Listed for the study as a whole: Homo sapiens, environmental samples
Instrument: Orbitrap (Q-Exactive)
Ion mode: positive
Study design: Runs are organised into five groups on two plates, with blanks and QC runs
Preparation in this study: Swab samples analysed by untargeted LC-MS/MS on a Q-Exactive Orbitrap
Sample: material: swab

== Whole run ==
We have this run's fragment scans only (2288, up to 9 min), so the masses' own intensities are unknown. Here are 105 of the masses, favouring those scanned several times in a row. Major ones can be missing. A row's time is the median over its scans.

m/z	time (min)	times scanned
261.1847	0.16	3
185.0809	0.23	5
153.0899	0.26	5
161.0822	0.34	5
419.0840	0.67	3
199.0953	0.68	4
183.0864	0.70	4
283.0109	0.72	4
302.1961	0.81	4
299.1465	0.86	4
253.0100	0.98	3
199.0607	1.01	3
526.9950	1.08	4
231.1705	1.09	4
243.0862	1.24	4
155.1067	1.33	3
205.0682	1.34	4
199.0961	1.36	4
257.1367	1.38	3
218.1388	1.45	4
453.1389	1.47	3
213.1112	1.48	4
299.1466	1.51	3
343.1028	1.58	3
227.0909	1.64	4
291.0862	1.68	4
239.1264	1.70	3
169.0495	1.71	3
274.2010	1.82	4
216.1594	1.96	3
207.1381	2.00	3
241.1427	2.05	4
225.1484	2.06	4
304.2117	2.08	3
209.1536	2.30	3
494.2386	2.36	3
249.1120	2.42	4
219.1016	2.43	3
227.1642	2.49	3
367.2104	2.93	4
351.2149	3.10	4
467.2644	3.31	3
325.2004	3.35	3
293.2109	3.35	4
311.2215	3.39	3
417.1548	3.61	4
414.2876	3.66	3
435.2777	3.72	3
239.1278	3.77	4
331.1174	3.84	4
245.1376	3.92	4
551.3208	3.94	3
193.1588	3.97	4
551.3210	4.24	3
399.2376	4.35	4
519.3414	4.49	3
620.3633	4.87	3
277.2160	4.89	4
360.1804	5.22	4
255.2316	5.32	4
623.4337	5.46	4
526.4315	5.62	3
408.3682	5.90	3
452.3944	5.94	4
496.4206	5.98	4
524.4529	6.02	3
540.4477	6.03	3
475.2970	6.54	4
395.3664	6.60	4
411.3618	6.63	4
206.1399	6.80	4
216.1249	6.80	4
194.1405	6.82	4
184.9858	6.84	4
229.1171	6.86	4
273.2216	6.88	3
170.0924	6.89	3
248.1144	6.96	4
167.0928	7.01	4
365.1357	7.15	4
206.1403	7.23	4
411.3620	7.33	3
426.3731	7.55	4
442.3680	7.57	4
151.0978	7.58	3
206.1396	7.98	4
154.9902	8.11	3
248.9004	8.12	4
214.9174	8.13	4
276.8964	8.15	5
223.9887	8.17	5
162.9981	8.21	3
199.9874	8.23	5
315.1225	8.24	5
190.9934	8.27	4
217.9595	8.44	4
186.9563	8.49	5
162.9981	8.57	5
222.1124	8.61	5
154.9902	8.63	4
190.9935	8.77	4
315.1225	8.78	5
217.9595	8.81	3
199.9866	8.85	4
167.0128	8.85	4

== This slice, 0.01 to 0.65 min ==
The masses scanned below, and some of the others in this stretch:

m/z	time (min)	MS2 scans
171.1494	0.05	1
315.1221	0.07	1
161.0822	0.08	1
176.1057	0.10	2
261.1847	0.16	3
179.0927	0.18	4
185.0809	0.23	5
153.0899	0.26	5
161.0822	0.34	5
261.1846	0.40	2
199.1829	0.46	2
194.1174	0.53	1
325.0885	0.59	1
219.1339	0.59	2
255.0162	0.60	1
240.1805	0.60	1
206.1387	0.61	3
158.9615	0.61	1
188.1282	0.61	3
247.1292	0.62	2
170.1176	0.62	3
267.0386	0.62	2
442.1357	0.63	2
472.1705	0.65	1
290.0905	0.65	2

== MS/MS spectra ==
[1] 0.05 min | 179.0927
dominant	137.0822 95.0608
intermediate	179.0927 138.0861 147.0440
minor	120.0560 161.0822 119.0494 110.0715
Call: Best ion formula, uncertain: C8H11N4O+. Estimated probability 0.80.
Peak formulas, by exact mass:
95.0608 = C5H7N2+ (C3H4N2O lost)
137.0822 = C6H9N4+ (C2H2O lost)
179.0927 = C8H11N4O+ precursor

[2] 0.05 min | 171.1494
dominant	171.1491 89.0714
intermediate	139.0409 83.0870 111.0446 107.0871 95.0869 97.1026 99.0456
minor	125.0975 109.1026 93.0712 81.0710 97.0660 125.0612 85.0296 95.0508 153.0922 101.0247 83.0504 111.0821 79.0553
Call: Likely formula C9H18N2O ([M+H]+, ion C9H19N2O+). Estimated probability 0.90.
Candidates for C9H18N2O [M+H]+, with the chance of each:
3-Cyclohexyl-1,1-dimethylurea, CN(C)C(=O)NC1CCCCC1: 0.25
1-Cyclohexyl-3-ethylurea, CCNC(=O)NC1CCCCC1: 0.05
not listed: 0.70
Peak formulas, by exact mass:
89.0714 = C3H9N2O+ (C6H10 lost)
171.1491 = C9H19N2O+ precursor

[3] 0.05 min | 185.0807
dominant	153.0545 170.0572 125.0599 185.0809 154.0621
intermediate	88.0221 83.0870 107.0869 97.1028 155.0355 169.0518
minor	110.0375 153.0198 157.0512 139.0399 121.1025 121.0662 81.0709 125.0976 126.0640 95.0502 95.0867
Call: Likely formula C9H12O4 ([M+H]+, ion C9H13O4+). Estimated probability 0.99. Class: Phenols.
Peak formulas, by exact mass:
125.0599 = C7H9O2+ (C2H4O2 lost)
139.0399 = C7H7O3+ (C2H6O lost)
153.0545 = C8H9O3+ (CH4O lost)
154.0621 = C8H10O3+•
170.0572 = C8H10O4+•
185.0809 = C9H13O4+ precursor

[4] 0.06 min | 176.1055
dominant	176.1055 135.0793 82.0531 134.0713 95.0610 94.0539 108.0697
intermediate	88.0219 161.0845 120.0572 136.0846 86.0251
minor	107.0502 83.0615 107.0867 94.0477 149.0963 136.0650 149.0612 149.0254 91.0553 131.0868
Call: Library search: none. No formula scored well. By mass alone: 134.0713 C7H8N3+.

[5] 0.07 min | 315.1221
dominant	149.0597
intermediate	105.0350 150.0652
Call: [M+H]+ of C18H18O5; probably Diethylene glycol dibenzoate, O=C(OCCOCCOC(=O)c1ccccc1)c1ccccc1 or a near isomer. Estimated probability 0.89.
Candidates for C18H18O5 [M+H]+, with the chance of each:
Diethylene glycol dibenzoate, O=C(OCCOCCOC(=O)c1ccccc1)c1ccccc1: 0.42
not listed: 0.58
Peak formulas, by exact mass:
149.0597 = C9H9O2+

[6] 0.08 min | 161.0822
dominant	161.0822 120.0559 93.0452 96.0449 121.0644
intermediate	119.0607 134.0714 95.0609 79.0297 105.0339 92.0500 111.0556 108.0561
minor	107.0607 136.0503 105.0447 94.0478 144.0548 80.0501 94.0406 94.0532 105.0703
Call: Ion formula C8H9N4+; adduct and structure open. Estimated probability 0.97.
Peak formulas, by exact mass:
79.0297 = C4H3N2+ (C4H6N2 lost)
92.0500 = C6H6N+ (C2H3N3 lost)
93.0452 = C5H5N2+ (C3H4N2 lost)
95.0609 = C5H7N2+ (C3H2N2 lost)
105.0447 = C6H5N2+ (C2H4N2 lost)
107.0607 = C6H7N2+ (C2H2N2 lost)
108.0561 = C5H6N3+ (C3H3N lost)
119.0607 = C7H7N2+ (CH2N2 lost)
120.0559 = C6H6N3+ (C2H3N lost)
121.0644 = C6H7N3+•
134.0714 = C7H8N3+ (HCN lost)
161.0822 = C8H9N4+ precursor

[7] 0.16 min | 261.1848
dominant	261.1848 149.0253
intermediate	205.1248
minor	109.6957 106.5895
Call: Best ion formula, uncertain: C17H25O2+. This scan alone may not settle the call.

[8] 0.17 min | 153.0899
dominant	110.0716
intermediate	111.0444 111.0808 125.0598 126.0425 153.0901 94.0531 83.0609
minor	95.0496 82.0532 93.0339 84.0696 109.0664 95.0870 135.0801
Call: Likely formula C9H12O2 ([M+H]+, ion C9H13O2+).

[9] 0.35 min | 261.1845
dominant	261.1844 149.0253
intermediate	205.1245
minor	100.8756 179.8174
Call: Best ion formula, uncertain: C17H25O2+. This scan alone may not settle the call.

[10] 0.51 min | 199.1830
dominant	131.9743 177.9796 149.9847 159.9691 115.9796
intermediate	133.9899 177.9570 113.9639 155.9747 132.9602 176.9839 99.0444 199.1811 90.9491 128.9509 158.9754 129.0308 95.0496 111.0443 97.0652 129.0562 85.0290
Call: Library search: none. No formula scored well.

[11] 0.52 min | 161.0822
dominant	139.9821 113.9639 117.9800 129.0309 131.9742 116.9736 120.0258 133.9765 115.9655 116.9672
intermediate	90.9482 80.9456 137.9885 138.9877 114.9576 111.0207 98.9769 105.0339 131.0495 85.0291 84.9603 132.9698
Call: Likely inorganic or metal-containing ion. Estimated probability 0.80.

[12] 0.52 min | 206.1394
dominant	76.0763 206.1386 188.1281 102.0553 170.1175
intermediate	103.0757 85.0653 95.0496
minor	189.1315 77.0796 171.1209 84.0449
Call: [M+H]+ of Dexpanthenol (C9H19NO4); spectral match. OC(C(=O)NCCCO)C(C)(C)CO.
Peak formulas, by exact mass:
76.0763 = C3H10NO+
84.0449 = C4H6NO+
85.0653 = C5H9O+
95.0496 = C6H7O+
102.0553 = C4H8NO2+
103.0757 = C5H11O2+
170.1175 = C9H16NO2+ (2 H2O lost)
188.1281 = C9H18NO3+ (H2O lost)
206.1386 = C9H20NO4+ precursor

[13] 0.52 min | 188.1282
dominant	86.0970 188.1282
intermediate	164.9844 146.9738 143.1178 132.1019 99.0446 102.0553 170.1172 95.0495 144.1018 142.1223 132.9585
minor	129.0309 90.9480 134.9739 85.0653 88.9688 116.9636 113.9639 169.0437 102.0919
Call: Ion formula C9H18NO3+; adduct and structure open. Estimated probability 1.00.
Peak formulas, by exact mass:
86.0970 = C5H12N+
95.0495 = C6H7O+
99.0446 = C5H7O2+ (C4H11NO lost)
102.0553 = C4H8NO2+ (C5H10O lost)
132.1019 = C6H14NO2+ (C3H4O lost)
142.1223 = C8H16NO+ (CH2O2 lost)
144.1018 = C7H14NO2+ (C2H4O lost)
170.1172 = C9H16NO2+ (H2O lost)
188.1282 = C9H18NO3+ precursor

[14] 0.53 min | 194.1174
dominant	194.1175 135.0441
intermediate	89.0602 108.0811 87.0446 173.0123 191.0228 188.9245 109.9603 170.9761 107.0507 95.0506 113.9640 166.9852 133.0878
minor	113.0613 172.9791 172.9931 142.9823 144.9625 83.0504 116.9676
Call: Likely formula C11H15NO2 ([M+H]+, ion C11H16NO2+).

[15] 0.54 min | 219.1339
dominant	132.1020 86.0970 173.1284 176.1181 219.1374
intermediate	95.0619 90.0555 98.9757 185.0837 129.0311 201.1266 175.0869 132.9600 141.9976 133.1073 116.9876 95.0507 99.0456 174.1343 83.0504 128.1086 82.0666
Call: [M+H]+ of C9H18N2O4; a weak lead is Serylleucine, CC(C)CC(NC(=O)C(N)CO)C(=O)O or something close to it. This scan alone may not settle the call. Estimated probability 0.66.
Peak formulas, by exact mass:
86.0970 = C5H12N+
90.0555 = C3H8NO2+
132.1020 = C6H14NO2+ (C3H5NO2 lost)
173.1284 = C8H17N2O2+ (CH2O2 lost)

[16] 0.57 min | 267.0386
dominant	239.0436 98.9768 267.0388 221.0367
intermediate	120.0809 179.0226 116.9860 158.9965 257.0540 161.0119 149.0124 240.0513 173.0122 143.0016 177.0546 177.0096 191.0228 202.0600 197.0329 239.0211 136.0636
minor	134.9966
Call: Likely metal adduct ion. Estimated probability 0.75.

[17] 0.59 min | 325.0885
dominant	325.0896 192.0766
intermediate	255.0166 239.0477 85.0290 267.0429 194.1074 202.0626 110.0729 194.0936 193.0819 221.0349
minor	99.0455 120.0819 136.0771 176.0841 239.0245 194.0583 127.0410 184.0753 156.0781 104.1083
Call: Best ion formula, uncertain: C13H18NaO8+. This scan alone may not settle the call. Estimated probability 0.79.
Peak formulas, by exact mass:
85.0290 = C4H5O2+
194.0936 = C11H14O3+•
202.0626 = C12H10O3+•
325.0896 = C13H18NaO8+ precursor

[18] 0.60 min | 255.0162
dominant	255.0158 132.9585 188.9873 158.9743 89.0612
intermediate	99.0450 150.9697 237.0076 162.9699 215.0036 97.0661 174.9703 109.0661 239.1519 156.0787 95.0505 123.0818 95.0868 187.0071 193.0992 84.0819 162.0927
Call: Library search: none. No formula scored well.

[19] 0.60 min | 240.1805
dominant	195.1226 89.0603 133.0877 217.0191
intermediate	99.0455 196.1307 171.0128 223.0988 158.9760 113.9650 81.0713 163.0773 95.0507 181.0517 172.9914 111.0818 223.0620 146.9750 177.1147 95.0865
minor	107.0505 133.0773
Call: [M+NH4]+ of C10H22O5, probably 3,6,9,12-Tetraoxatetradecan-1-ol, CCOCCOCCOCCOCCO. This scan alone may not settle the call. Estimated probability 0.72.
Candidates for C10H22O5 [M+NH4]+, with the chance of each:
3,6,9,12-Tetraoxatetradecan-1-ol, CCOCCOCCOCCOCCO: 0.72
not listed: 0.28
Peak formulas, by exact mass:
89.0603 = C4H9O2+
95.0865 = C7H11+
195.1226 = C8H19O5+ (C2H7N lost)

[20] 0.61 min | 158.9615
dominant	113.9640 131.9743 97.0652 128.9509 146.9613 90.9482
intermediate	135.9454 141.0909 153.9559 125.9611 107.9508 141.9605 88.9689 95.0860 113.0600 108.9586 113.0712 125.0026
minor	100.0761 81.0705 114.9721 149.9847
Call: Likely salt cluster ion. Estimated probability 0.97.

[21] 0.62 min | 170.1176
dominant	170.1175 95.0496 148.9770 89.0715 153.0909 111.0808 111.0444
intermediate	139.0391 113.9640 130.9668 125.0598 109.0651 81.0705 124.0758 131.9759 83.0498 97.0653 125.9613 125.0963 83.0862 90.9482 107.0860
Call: Ion formula C9H16NO2+; adduct and structure open. May be an in-source fragment. Estimated probability 1.00.
Peak formulas, by exact mass:
81.0705 = C6H9+ (C3H7NO2 lost)
83.0498 = C5H7O+ (C4H9NO lost)
83.0862 = C6H11+ (C3H5NO2 lost)
95.0496 = C6H7O+ (C3H9NO lost)
97.0653 = C6H9O+ (C3H7NO lost)
107.0860 = C8H11+ (CH5NO2 lost)
109.0651 = C7H9O+ (C2H7NO lost)
111.0444 = C6H7O2+ (C3H9N lost)
111.0808 = C7H11O+ (C2H5NO lost)
124.0758 = C7H10NO+ (C2H6O lost)
125.0598 = C7H9O2+ (C2H7N lost)
153.0909 = C9H13O2+ (NH3 lost)
170.1175 = C9H16NO2+ precursor

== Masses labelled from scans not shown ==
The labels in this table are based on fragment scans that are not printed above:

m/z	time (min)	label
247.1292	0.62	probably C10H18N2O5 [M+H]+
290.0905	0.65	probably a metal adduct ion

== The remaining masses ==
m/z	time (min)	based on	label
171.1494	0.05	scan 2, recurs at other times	probably C9H18N2O [M+H]+ (perhaps background, or a peak's tail)
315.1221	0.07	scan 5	likely Diethylene glycol dibenzoate or an isomer, C18H18O5 [M+H]+, usually a lab contaminant
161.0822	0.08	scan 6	C8H9N4+
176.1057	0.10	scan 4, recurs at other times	unknown (perhaps background, or a peak's tail)
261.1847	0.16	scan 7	tentatively C17H25O2+
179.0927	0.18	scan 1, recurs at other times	tentatively C8H11N4O+ (perhaps background, or a peak's tail)
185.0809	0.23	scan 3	probably C9H12O4 [M+H]+
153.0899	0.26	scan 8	probably C9H12O2 [M+H]+
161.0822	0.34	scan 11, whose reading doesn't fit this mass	unknown
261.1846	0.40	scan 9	tentatively C17H25O2+
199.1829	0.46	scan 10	unknown
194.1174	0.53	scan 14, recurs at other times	probably C11H15NO2 [M+H]+ (perhaps background, or a peak's tail)
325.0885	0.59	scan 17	tentatively C13H18NaO8+
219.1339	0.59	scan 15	tentatively Serylleucine or an isomer, C9H18N2O4 [M+H]+
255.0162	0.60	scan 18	unknown
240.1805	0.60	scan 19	likely 3,6,9,12-Tetraoxatetradecan-1-ol, C10H22O5 [M+NH4]+, usually a lab contaminant
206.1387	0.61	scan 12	putatively Dexpanthenol, C9H19NO4 [M+H]+
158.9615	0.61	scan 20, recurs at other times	probably a salt cluster ion (perhaps background, or a peak's tail)
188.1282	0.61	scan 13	C9H18NO3+
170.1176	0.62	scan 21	C9H16NO2+
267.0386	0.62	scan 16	probably a metal adduct ion
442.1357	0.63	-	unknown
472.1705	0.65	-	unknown